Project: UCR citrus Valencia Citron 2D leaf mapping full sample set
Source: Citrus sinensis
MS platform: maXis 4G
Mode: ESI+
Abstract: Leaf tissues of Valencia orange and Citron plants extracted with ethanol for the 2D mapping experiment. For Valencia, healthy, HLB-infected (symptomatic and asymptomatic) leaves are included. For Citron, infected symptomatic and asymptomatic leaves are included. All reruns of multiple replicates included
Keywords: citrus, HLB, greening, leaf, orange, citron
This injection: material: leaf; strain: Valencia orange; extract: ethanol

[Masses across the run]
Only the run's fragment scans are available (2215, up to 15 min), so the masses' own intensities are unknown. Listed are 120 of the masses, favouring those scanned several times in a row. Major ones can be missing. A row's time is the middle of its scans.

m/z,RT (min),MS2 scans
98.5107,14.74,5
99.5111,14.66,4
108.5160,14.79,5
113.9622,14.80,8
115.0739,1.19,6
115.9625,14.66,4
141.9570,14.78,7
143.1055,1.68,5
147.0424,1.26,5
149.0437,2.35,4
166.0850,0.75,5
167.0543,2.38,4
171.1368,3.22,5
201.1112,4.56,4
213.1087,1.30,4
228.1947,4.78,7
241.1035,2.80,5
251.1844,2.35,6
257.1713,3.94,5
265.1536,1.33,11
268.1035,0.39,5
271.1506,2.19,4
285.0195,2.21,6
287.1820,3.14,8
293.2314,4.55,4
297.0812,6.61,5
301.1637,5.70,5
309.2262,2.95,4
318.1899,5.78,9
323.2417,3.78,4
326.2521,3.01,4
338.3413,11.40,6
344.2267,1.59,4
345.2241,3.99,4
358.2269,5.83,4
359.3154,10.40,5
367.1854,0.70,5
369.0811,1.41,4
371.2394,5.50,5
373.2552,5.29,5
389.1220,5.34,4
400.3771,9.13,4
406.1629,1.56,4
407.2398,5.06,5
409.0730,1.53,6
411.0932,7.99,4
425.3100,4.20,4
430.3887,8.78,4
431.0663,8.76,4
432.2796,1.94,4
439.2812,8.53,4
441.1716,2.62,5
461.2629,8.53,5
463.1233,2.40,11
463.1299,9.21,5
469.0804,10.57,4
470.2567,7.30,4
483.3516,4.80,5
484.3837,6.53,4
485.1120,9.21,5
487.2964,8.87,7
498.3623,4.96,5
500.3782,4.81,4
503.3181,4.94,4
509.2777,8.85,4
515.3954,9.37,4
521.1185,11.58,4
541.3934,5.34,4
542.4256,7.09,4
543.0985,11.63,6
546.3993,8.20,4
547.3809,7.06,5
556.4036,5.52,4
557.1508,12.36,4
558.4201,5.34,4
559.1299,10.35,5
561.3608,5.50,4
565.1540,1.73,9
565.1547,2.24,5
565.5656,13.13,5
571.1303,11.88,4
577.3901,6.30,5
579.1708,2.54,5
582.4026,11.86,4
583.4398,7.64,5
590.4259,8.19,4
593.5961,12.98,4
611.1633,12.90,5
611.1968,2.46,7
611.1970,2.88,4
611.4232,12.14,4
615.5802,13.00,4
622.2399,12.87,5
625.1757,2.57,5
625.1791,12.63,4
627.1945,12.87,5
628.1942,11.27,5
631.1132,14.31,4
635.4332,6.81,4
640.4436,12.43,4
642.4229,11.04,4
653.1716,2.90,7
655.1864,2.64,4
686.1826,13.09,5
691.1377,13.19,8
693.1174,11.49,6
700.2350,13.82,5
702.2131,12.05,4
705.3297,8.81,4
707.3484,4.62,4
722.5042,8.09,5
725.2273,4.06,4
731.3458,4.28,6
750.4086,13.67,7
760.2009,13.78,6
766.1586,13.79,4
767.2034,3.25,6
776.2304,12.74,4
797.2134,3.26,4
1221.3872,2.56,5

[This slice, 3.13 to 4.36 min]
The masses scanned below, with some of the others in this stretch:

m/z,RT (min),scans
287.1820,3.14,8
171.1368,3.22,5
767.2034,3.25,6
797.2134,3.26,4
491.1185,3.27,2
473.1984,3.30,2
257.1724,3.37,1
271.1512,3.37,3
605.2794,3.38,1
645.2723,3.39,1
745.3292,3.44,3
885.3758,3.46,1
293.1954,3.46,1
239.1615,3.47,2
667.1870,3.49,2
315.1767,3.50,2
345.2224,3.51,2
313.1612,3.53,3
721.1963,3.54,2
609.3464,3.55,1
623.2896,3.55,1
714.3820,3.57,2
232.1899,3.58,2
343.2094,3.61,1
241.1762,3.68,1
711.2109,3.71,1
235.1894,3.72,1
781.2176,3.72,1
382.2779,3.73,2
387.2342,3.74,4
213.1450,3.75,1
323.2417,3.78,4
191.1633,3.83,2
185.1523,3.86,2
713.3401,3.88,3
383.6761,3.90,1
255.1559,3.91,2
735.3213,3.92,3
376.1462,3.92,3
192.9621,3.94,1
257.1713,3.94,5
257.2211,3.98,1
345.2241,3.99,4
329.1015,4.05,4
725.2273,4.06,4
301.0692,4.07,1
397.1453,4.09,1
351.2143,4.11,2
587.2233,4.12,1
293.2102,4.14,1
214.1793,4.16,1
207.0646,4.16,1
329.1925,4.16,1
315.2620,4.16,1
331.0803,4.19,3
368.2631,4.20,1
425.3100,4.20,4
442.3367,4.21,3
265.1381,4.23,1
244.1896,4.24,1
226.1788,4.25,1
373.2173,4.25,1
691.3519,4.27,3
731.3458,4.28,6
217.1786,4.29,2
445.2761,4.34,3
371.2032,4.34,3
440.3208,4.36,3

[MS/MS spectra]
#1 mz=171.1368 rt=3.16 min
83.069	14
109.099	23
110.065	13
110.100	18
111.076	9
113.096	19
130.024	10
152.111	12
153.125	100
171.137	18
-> Ion formula C10H19O2+; adduct and structure open. This scan alone may not settle the call.

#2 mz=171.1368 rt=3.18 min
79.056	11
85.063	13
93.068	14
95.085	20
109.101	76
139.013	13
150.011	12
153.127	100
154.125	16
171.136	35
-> [M+H]+ of C10H18O2; a weak lead is delta-Decalactone, CCCCCC1CCCC(=O)O1 or something close to it. This scan alone may not settle the call.
Possible structures for C10H18O2 [M+H]+ (probability): delta-Decalactone, CCCCCC1CCCC(=O)O1, p=35%; gamma-Decalactone, CCCCCCC1CCC(=O)O1, p=5%; none of these, p=60%
Assigned peaks: 85.063: C5H9O+ (C5H10O lost); 93.068: C7H9+; 95.085: C7H11+ (C3H8O2 lost); 109.101: C8H13+ (C2H6O2 lost); 153.127: C10H17O+ (H2O lost); 171.136: C10H19O2+ (precursor)

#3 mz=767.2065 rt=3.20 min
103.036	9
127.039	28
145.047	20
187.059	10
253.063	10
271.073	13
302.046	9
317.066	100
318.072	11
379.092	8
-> Ion C34H39O20+, likely [M+H]+ of C34H38O20; structure open. This scan alone may not settle the call.
Assigned peaks: 127.039: C6H7O3+; 187.059: C8H11O5+; 271.073: C19H11O2+; 317.066: C16H13O7+

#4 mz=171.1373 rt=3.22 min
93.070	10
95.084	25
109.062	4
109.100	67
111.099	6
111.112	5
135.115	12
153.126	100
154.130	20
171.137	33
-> Ion formula C10H19O2+; adduct and structure open. This scan alone may not settle the call.

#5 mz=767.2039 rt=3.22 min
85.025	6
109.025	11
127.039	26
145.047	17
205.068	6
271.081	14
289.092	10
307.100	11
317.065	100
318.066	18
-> Ion C34H39O20+, likely [M+H]+ of C34H38O20; structure open.
Assigned peaks: 127.039: C6H7O3+; 271.081: C12H15O7+; 289.092: C12H17O8+; 307.100: C12H19O9+; 317.065: C16H13O7+

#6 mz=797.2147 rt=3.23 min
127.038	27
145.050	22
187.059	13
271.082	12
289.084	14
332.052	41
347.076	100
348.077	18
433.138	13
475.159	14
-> Best ion formula, uncertain: C35H41O21+.
Assigned peaks: 127.038: C6H7O3+; 145.050: C6H9O4+; 187.059: C8H11O5+; 271.082: C12H15O7+; 289.084: C19H13O3+; 347.076: C17H15O8+; 475.159: C24H27O10+

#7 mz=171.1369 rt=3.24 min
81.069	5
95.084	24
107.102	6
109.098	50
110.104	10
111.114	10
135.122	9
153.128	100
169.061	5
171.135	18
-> Ion C10H19O2+, likely [M+H]+ of C10H18O2; structure open. This scan alone may not settle the call.
Possible structures for C10H18O2 [M+H]+ (probability): 4-methyl-6-(2-methylpropyl)oxan-2-one, CC(C)CC1CC(C)CC(=O)O1, p=6%; delta-Decalactone, CCCCCC1CCCC(=O)O1, p=6%; 6-butyl-4-methyloxan-2-one, CCCCC1CC(C)CC(=O)O1, p=3%; none of these, p=85%
Assigned peaks: 81.069: C6H9+ (C4H10O2 lost); 153.128: C10H17O+ (H2O lost)

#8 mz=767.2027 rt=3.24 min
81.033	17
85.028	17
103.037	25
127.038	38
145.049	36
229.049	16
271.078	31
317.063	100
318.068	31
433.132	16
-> Best ion formula, uncertain: C34H39O20+.
Assigned peaks: 81.033: C5H5O+; 85.028: C4H5O2+; 127.038: C6H7O3+; 145.049: C6H9O4+; 229.049: C13H9O4+; 271.078: C12H15O7+; 317.063: C16H13O7+; 433.132: C18H25O12+

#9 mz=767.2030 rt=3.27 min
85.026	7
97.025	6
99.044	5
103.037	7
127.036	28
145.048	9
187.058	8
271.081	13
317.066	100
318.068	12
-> Ion formula C34H39O20+; adduct and structure open.
Assigned peaks: 99.044: C5H7O2+; 145.048: C6H9O4+; 271.081: C12H15O7+; 317.066: C16H13O7+

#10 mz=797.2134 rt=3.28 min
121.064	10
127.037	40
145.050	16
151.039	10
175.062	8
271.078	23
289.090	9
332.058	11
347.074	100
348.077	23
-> Best ion formula, uncertain: C35H41O21+.
Assigned peaks: 121.064: C8H9O+; 145.050: C6H9O4+; 151.039: C8H7O3+; 271.078: C12H15O7+; 289.090: C12H17O8+; 347.074: C17H15O8+

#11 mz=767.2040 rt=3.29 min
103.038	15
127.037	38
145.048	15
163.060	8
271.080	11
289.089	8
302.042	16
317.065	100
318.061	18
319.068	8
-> Ion C34H39O20+, likely [M+H]+ of C34H38O20; structure open.
Possible structures for C34H38O20 [M+H]+ (probability): COc1cc(-c2oc3cc(O)cc(O)c3c(=O)c2OC2OC(COC(=O)CC(C)(O)CC(=O)O)C(O)C(O)C2OC2OC(C)C(=O)C(O)C2O)ccc1O (in silico), p=11%; none of these, p=89%
Assigned peaks: 103.038: C4H7O3+; 145.048: C6H9O4+; 163.060: C6H11O5+; 271.080: C12H15O7+; 289.089: C12H17O8+; 317.065: C16H13O7+

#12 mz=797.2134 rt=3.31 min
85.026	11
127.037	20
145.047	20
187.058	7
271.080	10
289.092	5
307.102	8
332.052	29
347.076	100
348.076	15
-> Ion formula C35H41O21+; adduct and structure open.
Assigned peaks: 271.080: C12H15O7+; 289.092: C12H17O8+; 307.102: C12H19O9+; 347.076: C17H15O8+

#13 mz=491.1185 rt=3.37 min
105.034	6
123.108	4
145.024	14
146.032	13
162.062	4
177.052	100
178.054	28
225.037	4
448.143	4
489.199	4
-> Best ion formula, uncertain: C23H23O12+. This scan alone may not settle the call. Some main peaks are unassigned, so the spectrum may be mixed.

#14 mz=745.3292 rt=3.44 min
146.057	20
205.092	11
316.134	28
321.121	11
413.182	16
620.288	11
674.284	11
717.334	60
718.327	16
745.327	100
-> Precursor loses CO to 717.334. Candidate ion formulas, none certain: C42H53N2O6S2+, score 0.09. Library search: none.

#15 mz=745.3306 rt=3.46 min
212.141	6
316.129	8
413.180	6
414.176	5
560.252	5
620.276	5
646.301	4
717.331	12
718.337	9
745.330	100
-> Precursor loses CO to 717.331. Formula: undetermined. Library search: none.

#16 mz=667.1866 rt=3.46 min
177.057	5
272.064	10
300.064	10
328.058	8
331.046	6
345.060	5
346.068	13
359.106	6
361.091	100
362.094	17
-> Ion formula C30H35O17+; adduct and structure open.
Possible structures for C30H34O17 [M+H]+ (probability): COc1cc(-c2cc(=O)c3c(O)c(OC)c(OC4OC(COC(=O)CC(C)(O)CC(=O)O)C(O)C(O)C4O)cc3o2)cc(OC)c1O (in silico), p=5%; Sudachiin B, COc1cc(-c2cc(=O)c3c(O)c(OC)c(O)c(OC)c3o2)ccc1OC1OC(COC(=O)CC(C)(O)COC=O)C(O)C(O)C1O, p=5%; Sudachiin C, COc1cc(-c2cc(=O)c3c(O)c(OC)c(OC4OC(COC(=O)CC(C)(O)COC=O)C(O)C(O)C4O)c(OC)c3o2)ccc1O, p=4%; COc1cc(-c2cc(=O)c3c(O)c(OC)c(OC(=O)CC(C)(O)CC(=O)O)c(OC)c3o2)ccc1OC1OC(CO)C(O)C(O)C1O, p=3%; COc1cc(-c2cc(=O)c3c(O)c(OC)c(OC4OC(COC(=O)CC(C)(O)CC(=O)O)C(O)C(O)C4O)c(OC)c3o2)ccc1O, p=3%; none of these, p=80%
Assigned peaks: 331.046: C16H11O8+; 345.060: C17H13O8+; 359.106: C26H15O2+; 361.091: C18H17O8+

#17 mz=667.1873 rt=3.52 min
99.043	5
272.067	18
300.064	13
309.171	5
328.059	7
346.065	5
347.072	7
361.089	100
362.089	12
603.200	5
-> Ion C30H35O17+, likely [M+H]+ of C30H34O17; structure open.
Possible structures for C30H34O17 [M+H]+ (probability): COc1cc(-c2cc(=O)c3c(O)c(OC)c(OC(=O)CC(C)(O)CC(=O)O)c(OC)c3o2)ccc1OC1OC(CO)C(O)C(O)C1O, p=8%; Sudachiin C, COc1cc(-c2cc(=O)c3c(O)c(OC)c(OC4OC(COC(=O)CC(C)(O)COC=O)C(O)C(O)C4O)c(OC)c3o2)ccc1O, p=7%; Sudachiin B, COc1cc(-c2cc(=O)c3c(O)c(OC)c(O)c(OC)c3o2)ccc1OC1OC(COC(=O)CC(C)(O)COC=O)C(O)C(O)C1O, p=6%; none of these, p=79%
Assigned peaks: 99.043: C5H7O2+; 309.171: C17H25O5+; 361.089: C18H17O8+

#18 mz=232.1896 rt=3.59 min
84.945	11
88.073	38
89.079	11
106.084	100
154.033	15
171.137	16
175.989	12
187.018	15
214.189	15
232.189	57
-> Best ion formula, uncertain: C12H26NO3+. Some main peaks are unassigned, so the spectrum may be mixed.

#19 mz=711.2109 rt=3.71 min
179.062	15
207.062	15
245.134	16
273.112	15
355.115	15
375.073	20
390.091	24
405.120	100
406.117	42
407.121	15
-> Ion C32H39O18+, likely [M+H]+ of C32H38O18; structure open. This scan alone may not settle the call.
Assigned peaks: 273.112: C16H17O4+; 355.115: C20H19O6+; 405.120: C13H25O14+

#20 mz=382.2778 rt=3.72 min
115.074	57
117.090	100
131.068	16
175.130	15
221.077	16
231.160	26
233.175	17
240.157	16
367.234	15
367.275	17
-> Candidate ion formulas, none certain: C18H40NO7+, score 0.26. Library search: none.

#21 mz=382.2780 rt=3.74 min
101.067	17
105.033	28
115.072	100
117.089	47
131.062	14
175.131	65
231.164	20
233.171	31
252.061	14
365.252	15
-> Precursor loses NH3 to 365.252. Formula: undetermined. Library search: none.

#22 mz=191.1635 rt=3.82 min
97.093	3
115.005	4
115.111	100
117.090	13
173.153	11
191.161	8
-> Ion C10H23O3+, likely [M+H]+ of C10H22O3; structure open.
Possible structures for C10H22O3 [M+H]+ (probability): 1-(1-butoxypropan-2-yloxy)propan-2-ol, CCCCOCC(C)OCC(C)O, p=30%; none of these, p=70%
Assigned peaks: 115.111: C7H15O+ (C3H8O2 lost); 117.090: C6H13O2+ (C4H10O lost); 173.153: C10H21O2+ (H2O lost)

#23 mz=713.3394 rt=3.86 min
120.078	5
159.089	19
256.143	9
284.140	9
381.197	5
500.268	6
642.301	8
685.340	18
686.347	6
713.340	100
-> Ion C37H45N8O7+, likely [M+H]+ of C37H44N8O7; structure open.
Possible structures for C37H44N8O7 [M+H]+ (probability): CC1NC(=O)CNC(=O)CNC(=O)C(Cc2ccccc2)NC(=O)C(Cc2c[nH]c3ccccc23)NC(=O)C2CCCN2C(=O)C2CCCN2C1=O (in silico), p=21%; none of these, p=79%
Assigned peaks: 256.143: C15H18N3O+; 642.301: C34H40N7O6+ (C3H5NO lost); 685.340: C36H45N8O6+ (CO lost); 713.340: C37H45N8O7+ (precursor)

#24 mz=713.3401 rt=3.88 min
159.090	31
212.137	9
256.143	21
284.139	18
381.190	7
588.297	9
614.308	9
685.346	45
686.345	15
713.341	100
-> Ion C37H45N8O7+, likely [M+H]+ of C37H44N8O7; structure open. Likely class: Carboxylic acids and derivatives.
Possible structures for C37H44N8O7 [M+H]+ (probability): CC1NC(=O)CNC(=O)CNC(=O)C(Cc2ccccc2)NC(=O)C(Cc2c[nH]c3ccccc23)NC(=O)C2CCCN2C(=O)C2CCCN2C1=O (in silico), p=21%; none of these, p=79%
Assigned peaks: 159.090: C10H11N2+; 256.143: C15H18N3O+; 284.139: C16H18N3O2+; 614.308: C33H40N7O5+ (C4H5NO2 lost); 685.346: C36H45N8O6+ (CO lost); 713.341: C37H45N8O7+ (precursor)

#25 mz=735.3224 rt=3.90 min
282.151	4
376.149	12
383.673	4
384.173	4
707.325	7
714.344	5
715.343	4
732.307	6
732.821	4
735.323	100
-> Appears at about the same time as scan 23, and together they fit one molecule, C37H44N8O7, as [M+H]+ there and [M+Na]+ here. That would make the ion C37H44N8NaO7+.
Assigned peaks: 707.325: C36H44N8NaO6+ (CO lost); 735.323: C37H44N8NaO7+ (precursor)

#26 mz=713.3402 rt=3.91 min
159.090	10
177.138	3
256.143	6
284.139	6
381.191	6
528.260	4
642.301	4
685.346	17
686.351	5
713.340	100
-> Ion C37H45N8O7+, likely [M+H]+ of C37H44N8O7; structure open. Likely class: Carboxylic acids and derivatives.
Possible structures for C37H44N8O7 [M+H]+ (probability): CC1NC(=O)CNC(=O)CNC(=O)C(Cc2ccccc2)NC(=O)C(Cc2c[nH]c3ccccc23)NC(=O)C2CCCN2C(=O)C2CCCN2C1=O (in silico), p=21%; none of these, p=79%
Assigned peaks: 159.090: C10H11N2+; 177.138: C11H17N2+; 256.143: C15H18N3O+; 284.139: C16H18N3O2+; 642.301: C34H40N7O6+ (C3H5NO lost); 685.346: C36H45N8O6+ (CO lost); 713.340: C37H45N8O7+ (precursor)

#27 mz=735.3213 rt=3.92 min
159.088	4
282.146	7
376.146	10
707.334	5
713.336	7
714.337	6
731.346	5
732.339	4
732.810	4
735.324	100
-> Appears at about the same time as scan 23, and the two masses fit one molecule, C37H44N8O7, as [M+H]+ there and [M+Na]+ here. That would make the ion C37H44N8NaO7+.

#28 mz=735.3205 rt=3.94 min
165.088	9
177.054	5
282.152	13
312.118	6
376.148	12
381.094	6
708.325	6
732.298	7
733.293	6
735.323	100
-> Comes out with scan 23, and the two masses fit one molecule, C37H44N8O7, as [M+H]+ there and [M+Na]+ here. That would make the ion C37H44N8NaO7+.
Assigned peaks: 177.054: C10H9O3+; 735.323: C37H44N8NaO7+ (precursor)

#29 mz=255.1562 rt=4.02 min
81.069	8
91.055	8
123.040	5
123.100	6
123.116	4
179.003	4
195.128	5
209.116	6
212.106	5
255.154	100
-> Best ion formula, uncertain: C12H24NaO4+.

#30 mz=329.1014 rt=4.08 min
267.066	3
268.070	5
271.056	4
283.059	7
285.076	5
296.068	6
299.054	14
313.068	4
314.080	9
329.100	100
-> Ion C18H17O6+, likely [M+H]+ of C18H16O6; structure open.
Assigned peaks: 267.066: C16H11O4+ (C2H6O2 lost); 283.059: C16H11O5+ (C2H6O lost); 285.076: C16H13O5+ (C2H4O lost); 299.054: C16H11O6+ (C2H6 lost); 313.068: C17H13O6+ (CH4 lost); 329.100: C18H17O6+ (precursor)

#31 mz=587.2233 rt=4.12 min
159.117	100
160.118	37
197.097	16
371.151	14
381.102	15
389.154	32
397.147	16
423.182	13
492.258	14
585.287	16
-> Fragments with one fitting formula: 159.117 C12H15+. Formula: undetermined. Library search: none.

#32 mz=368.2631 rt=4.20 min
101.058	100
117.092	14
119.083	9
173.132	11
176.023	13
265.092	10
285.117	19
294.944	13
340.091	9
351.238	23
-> Precursor loses NH3 to 351.238. Formula: undetermined. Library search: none.

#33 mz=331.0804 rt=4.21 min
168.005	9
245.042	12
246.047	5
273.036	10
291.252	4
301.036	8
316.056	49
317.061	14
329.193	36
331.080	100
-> Ion formula C17H15O7+; adduct and structure open.
Assigned peaks: 245.042: C13H9O5+ (C4H6O2 lost); 301.036: C15H9O7+ (C2H6 lost); 331.080: C17H15O7+ (precursor)

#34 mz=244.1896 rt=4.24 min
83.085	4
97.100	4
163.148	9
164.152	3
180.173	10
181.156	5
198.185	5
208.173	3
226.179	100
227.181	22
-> Ion C13H26NO3+, likely [M+H]+ of C13H25NO3; structure open. Likely class: Fatty Acyls.
Possible structures for C13H25NO3 [M+H]+ (probability): 13-amino-13-oxotridecanoic acid, NC(=O)CCCCCCCCCCCC(=O)O (in silico), p=21%; none of these, p=79%
Assigned peaks: 163.148: C12H19+; 180.173: C12H22N+ (CH2O2 + H2O lost); 198.185: C12H24NO+ (CH2O2 lost); 226.179: C13H24NO2+ (H2O lost)

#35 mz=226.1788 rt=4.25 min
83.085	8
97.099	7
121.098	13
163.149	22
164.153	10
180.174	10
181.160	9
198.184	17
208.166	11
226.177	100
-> Precursor loses CO to 198.184, CH2O2 to 180.174. Fragments with one fitting formula: 83.085 C6H11+. Formula: undetermined. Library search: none.

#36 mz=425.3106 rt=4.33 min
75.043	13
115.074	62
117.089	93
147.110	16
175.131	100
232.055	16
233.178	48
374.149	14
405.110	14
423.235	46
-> [M+H]+ of C21H44O8, probably PPG (7), CC(O)COC(C)COC(C)COC(C)COC(C)COC(C)COC(C)CO. Some main peaks are unassigned, so the spectrum may be mixed.

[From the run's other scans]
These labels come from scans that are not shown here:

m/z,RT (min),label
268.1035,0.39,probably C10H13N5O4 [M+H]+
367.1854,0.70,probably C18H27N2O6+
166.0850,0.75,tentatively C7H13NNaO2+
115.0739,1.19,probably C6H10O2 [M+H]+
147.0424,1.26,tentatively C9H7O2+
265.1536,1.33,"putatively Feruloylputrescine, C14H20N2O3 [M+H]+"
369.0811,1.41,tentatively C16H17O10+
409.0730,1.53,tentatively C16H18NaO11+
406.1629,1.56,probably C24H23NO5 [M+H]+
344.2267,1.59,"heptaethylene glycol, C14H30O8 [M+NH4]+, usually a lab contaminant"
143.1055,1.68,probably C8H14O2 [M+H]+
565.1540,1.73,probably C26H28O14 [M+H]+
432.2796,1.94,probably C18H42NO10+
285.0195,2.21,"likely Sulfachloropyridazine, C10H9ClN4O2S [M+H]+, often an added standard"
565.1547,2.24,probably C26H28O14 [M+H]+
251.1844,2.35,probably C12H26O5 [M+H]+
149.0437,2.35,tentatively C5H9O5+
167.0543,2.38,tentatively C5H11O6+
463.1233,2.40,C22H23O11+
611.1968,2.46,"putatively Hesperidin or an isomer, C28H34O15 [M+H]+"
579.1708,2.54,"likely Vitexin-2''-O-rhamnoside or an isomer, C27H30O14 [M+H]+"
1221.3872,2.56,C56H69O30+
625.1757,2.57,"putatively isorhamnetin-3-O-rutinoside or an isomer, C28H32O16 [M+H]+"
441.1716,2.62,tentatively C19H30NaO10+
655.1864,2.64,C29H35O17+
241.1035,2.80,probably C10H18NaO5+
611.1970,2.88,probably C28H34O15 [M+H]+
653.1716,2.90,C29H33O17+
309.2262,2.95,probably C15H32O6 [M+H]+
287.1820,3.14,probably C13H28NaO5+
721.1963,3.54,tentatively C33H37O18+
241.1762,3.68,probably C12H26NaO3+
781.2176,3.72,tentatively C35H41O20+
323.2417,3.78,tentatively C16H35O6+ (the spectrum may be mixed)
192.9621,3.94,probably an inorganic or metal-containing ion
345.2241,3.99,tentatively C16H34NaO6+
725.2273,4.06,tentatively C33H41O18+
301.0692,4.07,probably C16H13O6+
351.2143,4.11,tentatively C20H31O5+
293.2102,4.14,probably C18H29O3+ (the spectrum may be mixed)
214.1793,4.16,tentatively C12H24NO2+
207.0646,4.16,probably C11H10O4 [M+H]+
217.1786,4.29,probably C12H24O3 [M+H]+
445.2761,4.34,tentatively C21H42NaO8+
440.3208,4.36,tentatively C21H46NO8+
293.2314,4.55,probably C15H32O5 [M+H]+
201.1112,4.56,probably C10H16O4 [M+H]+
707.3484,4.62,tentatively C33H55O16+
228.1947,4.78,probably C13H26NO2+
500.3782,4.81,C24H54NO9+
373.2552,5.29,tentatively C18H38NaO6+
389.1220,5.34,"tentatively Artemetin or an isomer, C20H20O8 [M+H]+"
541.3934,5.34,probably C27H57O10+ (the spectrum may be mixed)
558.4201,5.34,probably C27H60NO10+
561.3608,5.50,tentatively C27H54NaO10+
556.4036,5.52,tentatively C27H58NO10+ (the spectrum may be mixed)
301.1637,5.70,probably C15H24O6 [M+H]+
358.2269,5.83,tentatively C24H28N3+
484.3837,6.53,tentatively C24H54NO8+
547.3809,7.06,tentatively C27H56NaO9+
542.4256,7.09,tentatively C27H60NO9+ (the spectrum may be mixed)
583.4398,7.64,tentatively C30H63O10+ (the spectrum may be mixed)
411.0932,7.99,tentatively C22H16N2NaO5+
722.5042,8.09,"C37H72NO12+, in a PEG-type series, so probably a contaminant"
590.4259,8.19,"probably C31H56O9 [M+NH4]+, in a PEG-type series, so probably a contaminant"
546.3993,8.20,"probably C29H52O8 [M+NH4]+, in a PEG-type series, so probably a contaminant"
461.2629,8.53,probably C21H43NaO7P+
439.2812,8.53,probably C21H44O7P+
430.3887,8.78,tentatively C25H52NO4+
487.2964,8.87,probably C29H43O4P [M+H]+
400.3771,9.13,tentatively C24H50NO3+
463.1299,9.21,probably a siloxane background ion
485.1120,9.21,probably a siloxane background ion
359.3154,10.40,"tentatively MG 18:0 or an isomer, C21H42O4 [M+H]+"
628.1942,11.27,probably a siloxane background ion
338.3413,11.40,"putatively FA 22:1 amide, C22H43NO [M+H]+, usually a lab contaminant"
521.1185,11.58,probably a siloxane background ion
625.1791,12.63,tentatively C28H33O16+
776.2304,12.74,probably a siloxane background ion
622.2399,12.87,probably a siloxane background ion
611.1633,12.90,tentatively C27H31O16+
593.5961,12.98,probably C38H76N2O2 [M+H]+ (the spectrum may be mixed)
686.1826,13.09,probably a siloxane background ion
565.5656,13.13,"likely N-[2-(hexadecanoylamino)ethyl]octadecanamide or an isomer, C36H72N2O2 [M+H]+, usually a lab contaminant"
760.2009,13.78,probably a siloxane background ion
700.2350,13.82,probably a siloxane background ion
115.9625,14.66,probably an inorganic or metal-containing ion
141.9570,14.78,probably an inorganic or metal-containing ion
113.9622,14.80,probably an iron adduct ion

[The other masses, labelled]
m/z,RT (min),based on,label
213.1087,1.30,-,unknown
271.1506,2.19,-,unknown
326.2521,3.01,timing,probably [M+NH4]+ of the molecule that gives 309.2262 (C15H32O6)
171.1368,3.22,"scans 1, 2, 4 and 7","tentatively delta-Decalactone or an isomer, C10H18O2 [M+H]+"
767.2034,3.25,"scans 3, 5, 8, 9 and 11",probably C34H38O20 [M+H]+
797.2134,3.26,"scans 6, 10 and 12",tentatively C35H41O21+
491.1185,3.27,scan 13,tentatively C23H23O12+ (the spectrum may be mixed)
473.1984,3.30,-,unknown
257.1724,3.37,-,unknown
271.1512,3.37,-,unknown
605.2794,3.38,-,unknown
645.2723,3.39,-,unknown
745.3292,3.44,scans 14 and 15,unknown
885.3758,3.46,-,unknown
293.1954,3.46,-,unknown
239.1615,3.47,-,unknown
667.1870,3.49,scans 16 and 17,probably C30H34O17 [M+H]+
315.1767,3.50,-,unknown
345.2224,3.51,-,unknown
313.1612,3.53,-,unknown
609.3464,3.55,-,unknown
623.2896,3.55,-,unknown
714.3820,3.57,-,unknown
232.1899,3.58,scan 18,tentatively C12H26NO3+ (the spectrum may be mixed)
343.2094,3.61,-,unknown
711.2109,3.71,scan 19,probably C32H38O18 [M+H]+
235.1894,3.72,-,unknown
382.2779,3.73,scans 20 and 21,unknown
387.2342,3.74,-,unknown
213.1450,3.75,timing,probably [M+Na]+ of the molecule that gives 191.1633 (C10H22O3)
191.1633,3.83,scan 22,probably C10H22O3 [M+H]+
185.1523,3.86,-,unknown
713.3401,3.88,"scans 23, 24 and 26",probably C37H44N8O7 [M+H]+
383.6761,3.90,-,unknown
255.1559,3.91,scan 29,tentatively C12H24NaO4+
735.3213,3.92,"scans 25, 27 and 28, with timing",probably [M+Na]+ of the molecule that gives 713.3401 (C37H44N8O7)
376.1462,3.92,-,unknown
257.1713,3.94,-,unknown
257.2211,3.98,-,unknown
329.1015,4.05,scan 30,probably C18H16O6 [M+H]+
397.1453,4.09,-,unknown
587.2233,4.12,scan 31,unknown
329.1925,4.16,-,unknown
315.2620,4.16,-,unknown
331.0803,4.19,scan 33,C17H15O7+
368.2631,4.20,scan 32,unknown
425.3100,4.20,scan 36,"likely PPG (7), C21H44O8 [M+H]+ (the spectrum may be mixed), usually a lab contaminant"
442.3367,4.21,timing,"probably [M+NH4]+ of the molecule that gives 425.3100 (likely PPG (7)), usually a lab contaminant"
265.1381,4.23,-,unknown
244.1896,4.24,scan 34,probably C13H25NO3 [M+H]+
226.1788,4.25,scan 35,unknown
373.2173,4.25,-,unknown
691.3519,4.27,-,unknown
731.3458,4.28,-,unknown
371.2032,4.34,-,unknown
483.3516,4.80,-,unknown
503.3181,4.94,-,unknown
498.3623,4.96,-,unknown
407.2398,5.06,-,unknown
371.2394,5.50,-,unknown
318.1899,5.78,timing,probably [M+NH4]+ of the molecule that gives 301.1637 (C15H24O6)
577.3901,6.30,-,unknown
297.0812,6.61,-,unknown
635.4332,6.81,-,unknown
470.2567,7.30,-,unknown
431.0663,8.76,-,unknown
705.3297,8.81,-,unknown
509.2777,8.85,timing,probably [M+Na]+ of the molecule that gives 487.2964 (C29H43O4P)
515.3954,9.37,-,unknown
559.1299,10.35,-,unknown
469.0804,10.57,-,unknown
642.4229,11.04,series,"likely an ethoxylated polymer, one of a series 44.026 Da apart in neutral mass"
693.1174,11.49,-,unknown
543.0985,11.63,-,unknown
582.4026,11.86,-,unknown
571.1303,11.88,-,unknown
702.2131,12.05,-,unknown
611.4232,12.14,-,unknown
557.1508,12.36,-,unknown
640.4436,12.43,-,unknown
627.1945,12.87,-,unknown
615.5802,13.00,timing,probably [M+Na]+ of the molecule that gives 593.5961 (C38H76N2O2)
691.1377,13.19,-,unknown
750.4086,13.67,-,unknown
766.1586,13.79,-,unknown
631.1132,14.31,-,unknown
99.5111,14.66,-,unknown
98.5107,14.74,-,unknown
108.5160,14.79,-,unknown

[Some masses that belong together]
- At 2.95 min, 2 masses probably come from one molecule, C15H32O6: 309.2262 [M+H]+ and 326.2521 [M+NH4]+.
- At 3.83 min, 2 masses probably come from one molecule, C10H22O3: 191.1633 [M+H]+ and 213.1450 [M+Na]+.
- At 3.88 min, 2 masses probably come from one molecule, C37H44N8O7: 713.3401 [M+H]+ and 735.3213 [M+Na]+.
- At 4.20 min, 2 masses probably come from one molecule, likely PPG (7) (C21H44O8), usually a lab contaminant: 425.3100 [M+H]+ and 442.3367 [M+NH4]+.
- At 5.70 min, 2 masses probably come from one molecule, C15H24O6: 301.1637 [M+H]+ and 318.1899 [M+NH4]+.
- At 8.87 min, 2 masses probably come from one molecule, C29H43O4P: 487.2964 [M+H]+ and 509.2777 [M+Na]+.
- At 12.98 min, 2 masses probably come from one molecule, C38H76N2O2: 593.5961 [M+H]+ and 615.5802 [M+Na]+.